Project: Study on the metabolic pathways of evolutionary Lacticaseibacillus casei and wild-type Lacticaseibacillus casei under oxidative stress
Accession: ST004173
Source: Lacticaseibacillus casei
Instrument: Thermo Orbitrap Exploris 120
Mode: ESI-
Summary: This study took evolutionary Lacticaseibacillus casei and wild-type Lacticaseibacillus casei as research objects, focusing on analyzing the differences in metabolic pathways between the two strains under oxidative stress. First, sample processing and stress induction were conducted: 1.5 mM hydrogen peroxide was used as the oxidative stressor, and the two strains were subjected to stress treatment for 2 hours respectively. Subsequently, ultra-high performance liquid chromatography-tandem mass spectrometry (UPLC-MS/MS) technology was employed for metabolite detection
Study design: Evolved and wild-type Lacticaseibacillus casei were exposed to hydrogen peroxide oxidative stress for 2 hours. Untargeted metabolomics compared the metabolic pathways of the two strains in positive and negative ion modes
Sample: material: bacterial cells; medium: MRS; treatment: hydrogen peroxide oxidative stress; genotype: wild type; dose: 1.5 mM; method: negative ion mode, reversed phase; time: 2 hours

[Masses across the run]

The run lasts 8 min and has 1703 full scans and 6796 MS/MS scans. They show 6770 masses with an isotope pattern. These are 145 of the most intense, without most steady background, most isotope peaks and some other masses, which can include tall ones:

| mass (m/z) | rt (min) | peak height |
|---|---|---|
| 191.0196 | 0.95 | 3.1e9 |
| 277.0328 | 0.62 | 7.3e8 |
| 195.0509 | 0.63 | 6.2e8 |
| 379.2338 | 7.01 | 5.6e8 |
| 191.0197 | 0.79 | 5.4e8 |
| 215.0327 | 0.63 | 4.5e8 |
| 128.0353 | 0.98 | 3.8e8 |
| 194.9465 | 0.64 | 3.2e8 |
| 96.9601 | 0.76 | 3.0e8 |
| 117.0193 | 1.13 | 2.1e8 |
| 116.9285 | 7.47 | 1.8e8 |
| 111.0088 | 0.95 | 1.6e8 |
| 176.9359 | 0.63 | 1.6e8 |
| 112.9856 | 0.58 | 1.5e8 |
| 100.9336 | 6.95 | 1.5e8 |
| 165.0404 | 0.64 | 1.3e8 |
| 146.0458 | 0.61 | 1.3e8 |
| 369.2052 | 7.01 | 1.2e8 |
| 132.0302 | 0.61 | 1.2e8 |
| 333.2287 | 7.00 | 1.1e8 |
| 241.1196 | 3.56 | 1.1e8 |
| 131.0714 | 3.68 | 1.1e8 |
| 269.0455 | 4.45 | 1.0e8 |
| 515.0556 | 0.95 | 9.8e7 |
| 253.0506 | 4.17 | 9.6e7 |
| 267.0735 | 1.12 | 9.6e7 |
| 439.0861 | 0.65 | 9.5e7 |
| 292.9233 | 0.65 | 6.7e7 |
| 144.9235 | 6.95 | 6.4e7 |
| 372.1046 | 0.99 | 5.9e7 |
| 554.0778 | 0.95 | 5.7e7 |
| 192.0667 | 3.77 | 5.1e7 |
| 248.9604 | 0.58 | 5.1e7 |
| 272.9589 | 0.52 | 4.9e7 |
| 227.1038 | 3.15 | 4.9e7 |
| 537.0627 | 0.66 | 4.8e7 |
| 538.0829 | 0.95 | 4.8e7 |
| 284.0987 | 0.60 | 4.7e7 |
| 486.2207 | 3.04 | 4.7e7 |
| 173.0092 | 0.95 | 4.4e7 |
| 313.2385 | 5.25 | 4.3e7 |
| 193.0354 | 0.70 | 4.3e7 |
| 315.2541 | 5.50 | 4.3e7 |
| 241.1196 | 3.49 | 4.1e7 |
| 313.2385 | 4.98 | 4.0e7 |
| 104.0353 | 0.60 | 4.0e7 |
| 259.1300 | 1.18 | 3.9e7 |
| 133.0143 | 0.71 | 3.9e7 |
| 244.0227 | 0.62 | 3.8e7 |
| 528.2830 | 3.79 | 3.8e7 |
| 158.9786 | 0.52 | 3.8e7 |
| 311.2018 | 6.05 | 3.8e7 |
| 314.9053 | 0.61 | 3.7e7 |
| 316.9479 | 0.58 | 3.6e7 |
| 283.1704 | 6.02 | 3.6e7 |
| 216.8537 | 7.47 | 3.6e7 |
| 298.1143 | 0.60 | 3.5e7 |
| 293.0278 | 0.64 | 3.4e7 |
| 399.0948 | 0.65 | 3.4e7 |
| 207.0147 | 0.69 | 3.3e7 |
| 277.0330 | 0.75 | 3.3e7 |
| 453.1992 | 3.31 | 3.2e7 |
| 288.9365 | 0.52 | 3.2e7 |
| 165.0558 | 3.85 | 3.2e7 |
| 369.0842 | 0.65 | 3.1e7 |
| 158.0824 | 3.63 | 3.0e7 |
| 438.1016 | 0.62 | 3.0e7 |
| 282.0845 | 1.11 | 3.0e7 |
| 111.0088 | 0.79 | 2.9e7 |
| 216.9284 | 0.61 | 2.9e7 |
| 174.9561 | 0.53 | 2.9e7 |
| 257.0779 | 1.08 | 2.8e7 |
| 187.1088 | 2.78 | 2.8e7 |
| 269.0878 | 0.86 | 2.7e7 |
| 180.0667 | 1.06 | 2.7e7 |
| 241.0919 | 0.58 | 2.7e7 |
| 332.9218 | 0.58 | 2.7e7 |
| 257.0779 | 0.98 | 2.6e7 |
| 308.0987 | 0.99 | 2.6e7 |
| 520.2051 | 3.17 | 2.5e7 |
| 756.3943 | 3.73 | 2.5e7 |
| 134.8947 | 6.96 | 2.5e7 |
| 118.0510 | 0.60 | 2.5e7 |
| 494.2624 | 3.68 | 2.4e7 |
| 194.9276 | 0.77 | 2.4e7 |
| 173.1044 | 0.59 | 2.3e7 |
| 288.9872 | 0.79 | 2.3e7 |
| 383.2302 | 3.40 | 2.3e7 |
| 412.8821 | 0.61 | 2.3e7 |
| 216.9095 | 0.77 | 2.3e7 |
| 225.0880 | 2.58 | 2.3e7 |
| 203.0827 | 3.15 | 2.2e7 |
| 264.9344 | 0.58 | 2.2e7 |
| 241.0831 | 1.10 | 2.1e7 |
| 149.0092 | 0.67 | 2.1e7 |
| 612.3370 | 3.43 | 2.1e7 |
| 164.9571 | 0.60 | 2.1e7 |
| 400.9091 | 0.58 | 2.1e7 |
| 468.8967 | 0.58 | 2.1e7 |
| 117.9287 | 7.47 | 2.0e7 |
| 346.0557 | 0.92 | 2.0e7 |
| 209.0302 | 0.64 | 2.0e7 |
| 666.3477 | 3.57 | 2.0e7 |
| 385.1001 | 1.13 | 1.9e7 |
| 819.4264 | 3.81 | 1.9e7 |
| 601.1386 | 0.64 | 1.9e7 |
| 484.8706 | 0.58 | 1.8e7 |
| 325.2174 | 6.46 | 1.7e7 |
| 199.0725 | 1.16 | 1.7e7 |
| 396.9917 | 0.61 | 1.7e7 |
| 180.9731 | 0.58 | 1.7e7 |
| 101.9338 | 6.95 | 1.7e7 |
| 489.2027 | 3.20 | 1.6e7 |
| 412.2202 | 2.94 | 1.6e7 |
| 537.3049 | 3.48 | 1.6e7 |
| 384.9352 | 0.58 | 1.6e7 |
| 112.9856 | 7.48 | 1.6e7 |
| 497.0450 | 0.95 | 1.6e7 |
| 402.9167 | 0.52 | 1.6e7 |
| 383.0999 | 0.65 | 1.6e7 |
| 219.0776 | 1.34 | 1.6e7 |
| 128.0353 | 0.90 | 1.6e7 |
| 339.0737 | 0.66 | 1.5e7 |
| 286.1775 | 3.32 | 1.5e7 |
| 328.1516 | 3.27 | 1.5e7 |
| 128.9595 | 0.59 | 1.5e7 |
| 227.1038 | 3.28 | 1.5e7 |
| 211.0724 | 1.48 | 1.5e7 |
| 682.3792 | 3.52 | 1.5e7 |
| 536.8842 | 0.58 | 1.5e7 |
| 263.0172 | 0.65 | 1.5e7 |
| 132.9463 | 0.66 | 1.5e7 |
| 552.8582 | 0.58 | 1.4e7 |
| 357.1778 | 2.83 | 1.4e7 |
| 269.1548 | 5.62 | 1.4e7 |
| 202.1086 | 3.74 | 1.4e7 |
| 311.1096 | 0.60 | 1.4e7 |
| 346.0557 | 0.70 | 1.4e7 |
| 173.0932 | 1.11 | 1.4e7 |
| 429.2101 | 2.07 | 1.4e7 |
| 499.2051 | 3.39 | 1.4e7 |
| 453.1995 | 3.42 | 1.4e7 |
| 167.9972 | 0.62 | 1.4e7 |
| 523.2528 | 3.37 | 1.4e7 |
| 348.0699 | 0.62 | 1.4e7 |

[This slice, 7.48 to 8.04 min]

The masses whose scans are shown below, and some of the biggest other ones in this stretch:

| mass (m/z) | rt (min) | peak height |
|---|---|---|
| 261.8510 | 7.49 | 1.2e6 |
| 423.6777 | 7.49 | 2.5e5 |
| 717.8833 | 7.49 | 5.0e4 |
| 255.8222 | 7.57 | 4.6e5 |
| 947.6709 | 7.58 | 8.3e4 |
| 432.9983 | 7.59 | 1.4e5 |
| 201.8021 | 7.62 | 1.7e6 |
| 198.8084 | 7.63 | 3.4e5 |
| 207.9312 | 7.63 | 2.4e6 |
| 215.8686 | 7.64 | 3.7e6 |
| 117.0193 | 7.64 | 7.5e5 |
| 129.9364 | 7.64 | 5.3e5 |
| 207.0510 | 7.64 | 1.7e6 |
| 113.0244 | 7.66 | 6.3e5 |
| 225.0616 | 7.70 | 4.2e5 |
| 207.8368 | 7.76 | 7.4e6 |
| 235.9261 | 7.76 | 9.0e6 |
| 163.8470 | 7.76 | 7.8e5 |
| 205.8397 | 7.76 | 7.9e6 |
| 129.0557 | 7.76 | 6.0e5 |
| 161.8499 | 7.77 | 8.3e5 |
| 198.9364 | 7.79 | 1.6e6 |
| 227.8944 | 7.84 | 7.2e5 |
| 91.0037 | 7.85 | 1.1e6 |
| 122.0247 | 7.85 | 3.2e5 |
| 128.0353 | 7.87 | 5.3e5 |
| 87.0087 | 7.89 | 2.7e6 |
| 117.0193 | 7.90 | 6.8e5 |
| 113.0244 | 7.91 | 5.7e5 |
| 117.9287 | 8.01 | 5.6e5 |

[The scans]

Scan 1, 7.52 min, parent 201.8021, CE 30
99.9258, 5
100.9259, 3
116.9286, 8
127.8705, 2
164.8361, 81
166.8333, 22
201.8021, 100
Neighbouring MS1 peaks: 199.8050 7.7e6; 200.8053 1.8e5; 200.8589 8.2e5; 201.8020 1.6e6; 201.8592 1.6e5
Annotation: Likely inorganic or metal-containing ion. Confidence 0.80.

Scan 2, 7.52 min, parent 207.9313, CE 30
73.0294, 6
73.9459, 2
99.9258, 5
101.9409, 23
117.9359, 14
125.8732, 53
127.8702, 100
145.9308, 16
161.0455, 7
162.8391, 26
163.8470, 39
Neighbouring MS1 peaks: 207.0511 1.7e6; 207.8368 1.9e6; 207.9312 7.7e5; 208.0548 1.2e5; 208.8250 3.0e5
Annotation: Likely inorganic or metal-containing ion. Confidence 0.80. The spectrum may be mixed.

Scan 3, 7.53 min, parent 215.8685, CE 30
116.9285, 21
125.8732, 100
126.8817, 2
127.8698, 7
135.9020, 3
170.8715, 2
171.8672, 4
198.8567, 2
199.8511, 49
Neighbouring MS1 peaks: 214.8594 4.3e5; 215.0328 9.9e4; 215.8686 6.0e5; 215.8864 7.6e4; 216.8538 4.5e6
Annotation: Likely inorganic or metal-containing ion. Confidence 0.80.

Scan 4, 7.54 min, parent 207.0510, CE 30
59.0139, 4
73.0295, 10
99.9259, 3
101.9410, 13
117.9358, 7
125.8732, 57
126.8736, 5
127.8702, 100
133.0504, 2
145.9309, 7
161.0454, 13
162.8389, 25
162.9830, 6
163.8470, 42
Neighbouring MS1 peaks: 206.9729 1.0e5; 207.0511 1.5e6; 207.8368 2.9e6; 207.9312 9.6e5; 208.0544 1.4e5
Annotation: Ion formula C7H11O7-; adduct and structure open. Much of the strong signal is not assigned to this ion. The spectrum may be mixed.

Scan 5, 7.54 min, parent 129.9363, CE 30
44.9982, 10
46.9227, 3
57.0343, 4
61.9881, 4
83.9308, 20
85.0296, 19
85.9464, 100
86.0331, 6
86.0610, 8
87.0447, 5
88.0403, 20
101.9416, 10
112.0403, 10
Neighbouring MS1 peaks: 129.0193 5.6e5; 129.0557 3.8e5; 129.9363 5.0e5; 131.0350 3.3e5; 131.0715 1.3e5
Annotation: Likely inorganic or metal-containing ion. Confidence 0.80.

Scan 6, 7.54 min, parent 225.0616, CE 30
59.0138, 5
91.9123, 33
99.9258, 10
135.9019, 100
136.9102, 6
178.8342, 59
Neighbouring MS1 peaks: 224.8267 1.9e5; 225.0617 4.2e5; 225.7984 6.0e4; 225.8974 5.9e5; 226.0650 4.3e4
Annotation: Likely inorganic or metal-containing ion. Confidence 0.80.

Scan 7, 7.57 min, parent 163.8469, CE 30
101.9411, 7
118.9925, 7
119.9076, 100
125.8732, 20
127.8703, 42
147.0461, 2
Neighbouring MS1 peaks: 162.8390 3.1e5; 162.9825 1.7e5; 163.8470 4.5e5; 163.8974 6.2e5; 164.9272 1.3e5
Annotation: Likely inorganic or metal-containing ion. Confidence 0.80. The spectrum may be mixed.

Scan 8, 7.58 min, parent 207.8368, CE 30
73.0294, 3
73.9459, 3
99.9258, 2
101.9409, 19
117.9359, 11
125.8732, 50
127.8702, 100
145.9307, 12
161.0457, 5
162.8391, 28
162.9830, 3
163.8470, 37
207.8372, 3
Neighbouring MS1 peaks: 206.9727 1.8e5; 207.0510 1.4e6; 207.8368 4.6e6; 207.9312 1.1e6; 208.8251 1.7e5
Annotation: Likely inorganic or metal-containing ion. Confidence 0.80.

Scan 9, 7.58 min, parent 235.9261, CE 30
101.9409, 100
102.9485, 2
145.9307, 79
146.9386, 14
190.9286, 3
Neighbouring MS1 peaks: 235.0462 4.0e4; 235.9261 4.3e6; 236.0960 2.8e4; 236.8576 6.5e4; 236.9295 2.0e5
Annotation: Likely inorganic or metal-containing ion. Confidence 0.80.

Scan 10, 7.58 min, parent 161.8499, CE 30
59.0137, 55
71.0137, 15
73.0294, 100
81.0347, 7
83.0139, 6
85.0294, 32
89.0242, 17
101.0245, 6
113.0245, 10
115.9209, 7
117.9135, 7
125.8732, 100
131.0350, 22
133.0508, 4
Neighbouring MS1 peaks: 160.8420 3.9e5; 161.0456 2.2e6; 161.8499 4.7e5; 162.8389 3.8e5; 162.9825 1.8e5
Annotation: Losses from the precursor: HCl to 125.8732.

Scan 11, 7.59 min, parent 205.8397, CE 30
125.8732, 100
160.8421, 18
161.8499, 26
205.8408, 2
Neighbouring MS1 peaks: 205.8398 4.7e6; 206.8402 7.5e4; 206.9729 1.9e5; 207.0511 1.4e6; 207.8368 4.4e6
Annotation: Likely inorganic or metal-containing ion. Confidence 0.80.

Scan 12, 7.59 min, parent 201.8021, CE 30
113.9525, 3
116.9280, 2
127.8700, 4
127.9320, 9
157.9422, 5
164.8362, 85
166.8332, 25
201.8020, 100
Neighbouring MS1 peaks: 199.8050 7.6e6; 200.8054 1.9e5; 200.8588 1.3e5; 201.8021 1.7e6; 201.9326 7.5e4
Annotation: Likely inorganic or metal-containing ion. Confidence 0.80.

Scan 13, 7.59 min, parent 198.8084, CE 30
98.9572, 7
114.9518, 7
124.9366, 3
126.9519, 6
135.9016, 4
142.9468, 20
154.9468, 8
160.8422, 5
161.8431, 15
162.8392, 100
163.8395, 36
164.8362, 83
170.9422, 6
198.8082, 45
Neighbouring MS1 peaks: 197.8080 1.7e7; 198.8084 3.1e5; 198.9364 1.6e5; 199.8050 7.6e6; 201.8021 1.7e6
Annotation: Likely inorganic or metal-containing ion. Confidence 0.80.

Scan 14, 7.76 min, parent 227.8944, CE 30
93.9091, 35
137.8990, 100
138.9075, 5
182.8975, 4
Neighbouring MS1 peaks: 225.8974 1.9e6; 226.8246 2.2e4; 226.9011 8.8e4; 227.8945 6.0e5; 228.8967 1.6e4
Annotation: Likely inorganic or metal-containing ion. Confidence 0.80.

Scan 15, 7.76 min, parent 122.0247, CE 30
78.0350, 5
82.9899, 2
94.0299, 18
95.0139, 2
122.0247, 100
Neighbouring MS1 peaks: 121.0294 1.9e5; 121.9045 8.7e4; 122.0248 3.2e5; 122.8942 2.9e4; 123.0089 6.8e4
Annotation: Ion C6H4NO2-, likely [M-H]- of C6H5NO2; structure open. Confidence 0.99.
Chance of each structure for C6H5NO2 [M-H]-: 0.18 O=C1C=CC(=NO)C=C1; 0.09 2-hydroxy-4-iminocyclohexa-2,5-dien-1-one, N=C1C=CC(=O)C(O)=C1; 0.06 nicotinic acid, O=C(O)c1cccnc1; 0.03 5-iminocyclohex-2-ene-1,4-dione, N=C1CC(=O)C=CC1=O; 0.64 not listed
Fragment ions: 122.0247: precursor; 95.0139: C5H3O2- (loss of HCN); 94.0299: C5H4NO- (loss of CO); 78.0350: C5H4N- (loss of CO2)

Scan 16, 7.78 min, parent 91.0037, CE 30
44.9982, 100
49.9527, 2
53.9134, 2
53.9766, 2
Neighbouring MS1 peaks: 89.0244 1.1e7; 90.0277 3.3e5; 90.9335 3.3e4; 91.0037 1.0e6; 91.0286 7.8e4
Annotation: Ion formula C2H3O4-; adduct and structure open. A better scan would help confirm this. Confidence 0.95.
Fragment ions: 44.9982: CHO2- (loss of CH2O2)

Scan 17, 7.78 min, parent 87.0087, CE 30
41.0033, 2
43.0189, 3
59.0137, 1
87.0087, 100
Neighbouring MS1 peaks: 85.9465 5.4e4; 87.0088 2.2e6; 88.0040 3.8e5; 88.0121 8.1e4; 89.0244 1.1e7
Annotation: Ion formula C3H3O3-; adduct and structure open. Confidence 1.00.
Fragment ions: 87.0087: precursor; 59.0137: C2H3O2- (loss of CO); 43.0189: C2H3O- (loss of CO2); 41.0033: C2HO- (loss of CH2O2)

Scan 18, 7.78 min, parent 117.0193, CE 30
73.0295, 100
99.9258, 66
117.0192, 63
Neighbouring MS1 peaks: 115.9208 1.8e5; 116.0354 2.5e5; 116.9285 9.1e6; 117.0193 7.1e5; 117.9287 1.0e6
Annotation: Ion formula C4H5O4-; adduct and structure open. Confidence 1.00.
Fragment ions: 117.0192: precursor; 73.0295: C3H5O2- (loss of CO2)

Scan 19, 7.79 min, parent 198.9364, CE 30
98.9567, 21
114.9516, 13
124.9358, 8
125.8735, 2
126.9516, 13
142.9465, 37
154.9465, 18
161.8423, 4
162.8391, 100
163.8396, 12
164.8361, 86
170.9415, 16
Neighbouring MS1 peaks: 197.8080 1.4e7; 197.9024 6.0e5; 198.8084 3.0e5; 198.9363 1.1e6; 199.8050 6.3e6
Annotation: Likely inorganic or metal-containing ion. Confidence 0.80.

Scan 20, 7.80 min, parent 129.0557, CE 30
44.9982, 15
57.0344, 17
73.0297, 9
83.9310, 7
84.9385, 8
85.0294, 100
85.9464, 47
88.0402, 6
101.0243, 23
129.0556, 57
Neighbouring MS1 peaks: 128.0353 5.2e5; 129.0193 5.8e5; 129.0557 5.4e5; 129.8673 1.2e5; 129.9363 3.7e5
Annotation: Ion formula C6H9O3-; adduct and structure open. Confidence 1.00.
Fragment ions: 129.0556: precursor; 101.0243: C4H5O3- (loss of C2H4); 85.0294: C4H5O2- (loss of C2H4O); 73.0297: C3H5O2- (loss of C3H4O); 57.0344: C3H5O- (loss of C3H4O2); 44.9982: CHO2- (loss of C5H8O)

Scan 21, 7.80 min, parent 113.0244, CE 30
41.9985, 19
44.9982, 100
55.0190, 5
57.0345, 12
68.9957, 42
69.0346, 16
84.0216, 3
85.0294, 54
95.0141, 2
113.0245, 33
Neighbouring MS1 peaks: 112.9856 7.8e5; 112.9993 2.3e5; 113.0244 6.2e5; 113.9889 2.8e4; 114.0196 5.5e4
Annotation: Ion formula C5H5O3-; adduct and structure open. Confidence 0.97.
Fragment ions: 113.0245: precursor; 85.0294: C4H5O2- (loss of CO); 69.0346: C4H5O- (loss of CO2); 57.0345: C3H5O- (loss of C2O2); 55.0190: C3H3O- (loss of C2H2O2); 44.9982: CHO2- (loss of C4H4O)

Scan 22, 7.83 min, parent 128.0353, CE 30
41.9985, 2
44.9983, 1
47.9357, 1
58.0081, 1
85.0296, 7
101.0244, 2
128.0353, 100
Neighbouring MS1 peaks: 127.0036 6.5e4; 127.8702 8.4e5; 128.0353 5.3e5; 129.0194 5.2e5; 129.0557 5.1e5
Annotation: Ion formula C5H6NO3-; adduct and structure open. Confidence 1.00.
Fragment ions: 128.0353: precursor; 101.0244: C4H5O3- (loss of HCN); 85.0296: C4H5O2- (loss of HNCO); 44.9983: CHO2- (loss of C4H5NO); 41.9985: CNO- (loss of C4H6O2)

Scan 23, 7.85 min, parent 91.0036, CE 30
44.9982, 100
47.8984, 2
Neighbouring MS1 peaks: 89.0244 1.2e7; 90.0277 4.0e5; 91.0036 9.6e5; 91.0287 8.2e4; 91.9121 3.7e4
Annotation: Ion formula C2H3O4-; adduct and structure open. Confidence 0.93.
Fragment ions: 44.9982: CHO2- (loss of CH2O2)

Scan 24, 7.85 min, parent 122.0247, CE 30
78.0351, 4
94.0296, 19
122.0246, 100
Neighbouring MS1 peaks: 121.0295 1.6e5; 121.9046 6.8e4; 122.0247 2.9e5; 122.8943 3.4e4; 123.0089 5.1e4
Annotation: Ion C6H4NO2-, likely [M-H]- of C6H5NO2; structure open. Confidence 0.99.
Chance of each structure for C6H5NO2 [M-H]-: 0.24 Isonicotinic acid, O=C(O)c1ccncc1; 0.10 nicotinic acid, O=C(O)c1cccnc1; 0.10 1,4-dihydrofuro[3,4-b]pyrrol-6-one, O=C1OCc2cc[nH]c21; 0.06 2-hydroxy-4-iminocyclohexa-2,5-dien-1-one, N=C1C=CC(=O)C(O)=C1; 0.05 1H-pyrrole-2,5-dicarbaldehyde, O=Cc1ccc(C=O)[nH]1; 0.45 not listed
Fragment ions: 122.0246: precursor; 94.0296: C5H4NO- (loss of CO); 78.0351: C5H4N- (loss of CO2)

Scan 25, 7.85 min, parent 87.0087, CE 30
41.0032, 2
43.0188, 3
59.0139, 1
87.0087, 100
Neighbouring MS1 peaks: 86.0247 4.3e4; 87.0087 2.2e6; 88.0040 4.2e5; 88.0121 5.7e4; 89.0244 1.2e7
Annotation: Ion formula C3H3O3-; adduct and structure open. Confidence 1.00.
Fragment ions: 87.0087: precursor; 59.0139: C2H3O2- (loss of CO); 43.0188: C2H3O- (loss of CO2); 41.0032: C2HO- (loss of CH2O2)

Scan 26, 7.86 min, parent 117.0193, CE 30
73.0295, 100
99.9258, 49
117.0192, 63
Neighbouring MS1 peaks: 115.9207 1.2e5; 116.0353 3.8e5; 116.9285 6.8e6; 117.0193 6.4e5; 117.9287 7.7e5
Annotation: Ion formula C4H5O4-; adduct and structure open. Confidence 1.00.
Fragment ions: 117.0192: precursor; 73.0295: C3H5O2- (loss of CO2)

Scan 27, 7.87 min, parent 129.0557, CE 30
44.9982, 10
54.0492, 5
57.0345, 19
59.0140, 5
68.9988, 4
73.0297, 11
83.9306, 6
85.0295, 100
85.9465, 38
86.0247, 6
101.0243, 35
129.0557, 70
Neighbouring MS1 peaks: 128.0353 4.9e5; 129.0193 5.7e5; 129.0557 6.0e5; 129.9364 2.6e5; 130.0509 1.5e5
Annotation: Ion formula C6H9O3-; adduct and structure open. Confidence 1.00.
Fragment ions: 129.0557: precursor; 101.0243: C4H5O3- (loss of C2H4); 85.0295: C4H5O2- (loss of C2H4O); 73.0297: C3H5O2- (loss of C3H4O); 68.9988: C3HO2- (loss of C3H8O); 59.0140: C2H3O2- (loss of C4H6O); 57.0345: C3H5O- (loss of C3H4O2); 44.9982: CHO2- (loss of C5H8O)

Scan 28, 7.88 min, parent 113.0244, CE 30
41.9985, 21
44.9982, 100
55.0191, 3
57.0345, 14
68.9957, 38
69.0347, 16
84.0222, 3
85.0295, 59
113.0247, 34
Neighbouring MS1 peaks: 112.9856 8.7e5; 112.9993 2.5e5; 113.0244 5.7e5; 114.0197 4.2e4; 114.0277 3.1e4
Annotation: Ion formula C5H5O3-; adduct and structure open. Confidence 0.97.
Fragment ions: 113.0247: precursor; 85.0295: C4H5O2- (loss of CO); 69.0347: C4H5O- (loss of CO2); 57.0345: C3H5O- (loss of C2O2); 44.9982: CHO2- (loss of C4H4O)

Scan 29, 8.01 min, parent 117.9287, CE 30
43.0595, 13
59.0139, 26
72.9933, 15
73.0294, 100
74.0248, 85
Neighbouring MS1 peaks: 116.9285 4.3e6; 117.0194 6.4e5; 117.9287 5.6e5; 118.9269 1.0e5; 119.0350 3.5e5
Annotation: No annotation.

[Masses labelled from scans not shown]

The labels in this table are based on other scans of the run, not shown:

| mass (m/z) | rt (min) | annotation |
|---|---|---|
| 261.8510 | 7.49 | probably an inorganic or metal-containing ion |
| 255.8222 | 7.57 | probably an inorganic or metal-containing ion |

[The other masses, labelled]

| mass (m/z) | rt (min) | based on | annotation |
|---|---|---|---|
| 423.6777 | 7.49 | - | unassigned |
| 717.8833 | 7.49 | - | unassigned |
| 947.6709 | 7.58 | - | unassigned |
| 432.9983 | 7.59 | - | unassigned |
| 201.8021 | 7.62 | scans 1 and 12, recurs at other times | probably an inorganic or metal-containing ion (perhaps background, or a peak's tail) |
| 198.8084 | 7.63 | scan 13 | probably an inorganic or metal-containing ion |
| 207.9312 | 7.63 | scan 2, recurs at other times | probably an inorganic or metal-containing ion (perhaps background, or a peak's tail) |
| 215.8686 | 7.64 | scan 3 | probably an inorganic or metal-containing ion |
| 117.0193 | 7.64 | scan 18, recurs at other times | C4H5O4- (perhaps background, or a peak's tail) |
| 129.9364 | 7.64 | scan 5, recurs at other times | probably an inorganic or metal-containing ion (perhaps background, or a peak's tail) |
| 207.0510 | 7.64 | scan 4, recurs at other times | probably C7H11O7- (the spectrum may be mixed) (perhaps background, or a peak's tail) |
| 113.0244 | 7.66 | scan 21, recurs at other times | C5H5O3- (perhaps background, or a peak's tail) |
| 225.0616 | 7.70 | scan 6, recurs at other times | probably an inorganic or metal-containing ion (perhaps background, or a peak's tail) |
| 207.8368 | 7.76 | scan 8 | probably an inorganic or metal-containing ion |
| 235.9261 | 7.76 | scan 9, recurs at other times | probably an inorganic or metal-containing ion (perhaps background, or a peak's tail) |
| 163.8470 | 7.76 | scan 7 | probably an inorganic or metal-containing ion |
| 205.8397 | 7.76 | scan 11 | probably an inorganic or metal-containing ion |
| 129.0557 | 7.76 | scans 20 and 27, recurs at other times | C6H9O3- (perhaps background, or a peak's tail) |
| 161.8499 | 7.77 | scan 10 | unassigned |
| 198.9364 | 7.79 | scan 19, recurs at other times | probably an inorganic or metal-containing ion (perhaps background, or a peak's tail) |
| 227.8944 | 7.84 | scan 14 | probably an inorganic or metal-containing ion |
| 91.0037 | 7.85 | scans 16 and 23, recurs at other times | probably C2H3O4- (perhaps background, or a peak's tail) |
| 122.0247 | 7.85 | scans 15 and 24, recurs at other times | probably C6H5NO2 [M-H]- (perhaps background, or a peak's tail) |
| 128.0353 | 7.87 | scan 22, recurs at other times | C5H6NO3- (perhaps background, or a peak's tail) |
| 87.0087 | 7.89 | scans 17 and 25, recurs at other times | C3H3O3- (perhaps background, or a peak's tail) |
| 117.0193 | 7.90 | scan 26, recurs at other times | C4H5O4- (perhaps background, or a peak's tail) |
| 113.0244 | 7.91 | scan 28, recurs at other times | C5H5O3- (perhaps background, or a peak's tail) |
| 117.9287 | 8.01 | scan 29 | unassigned |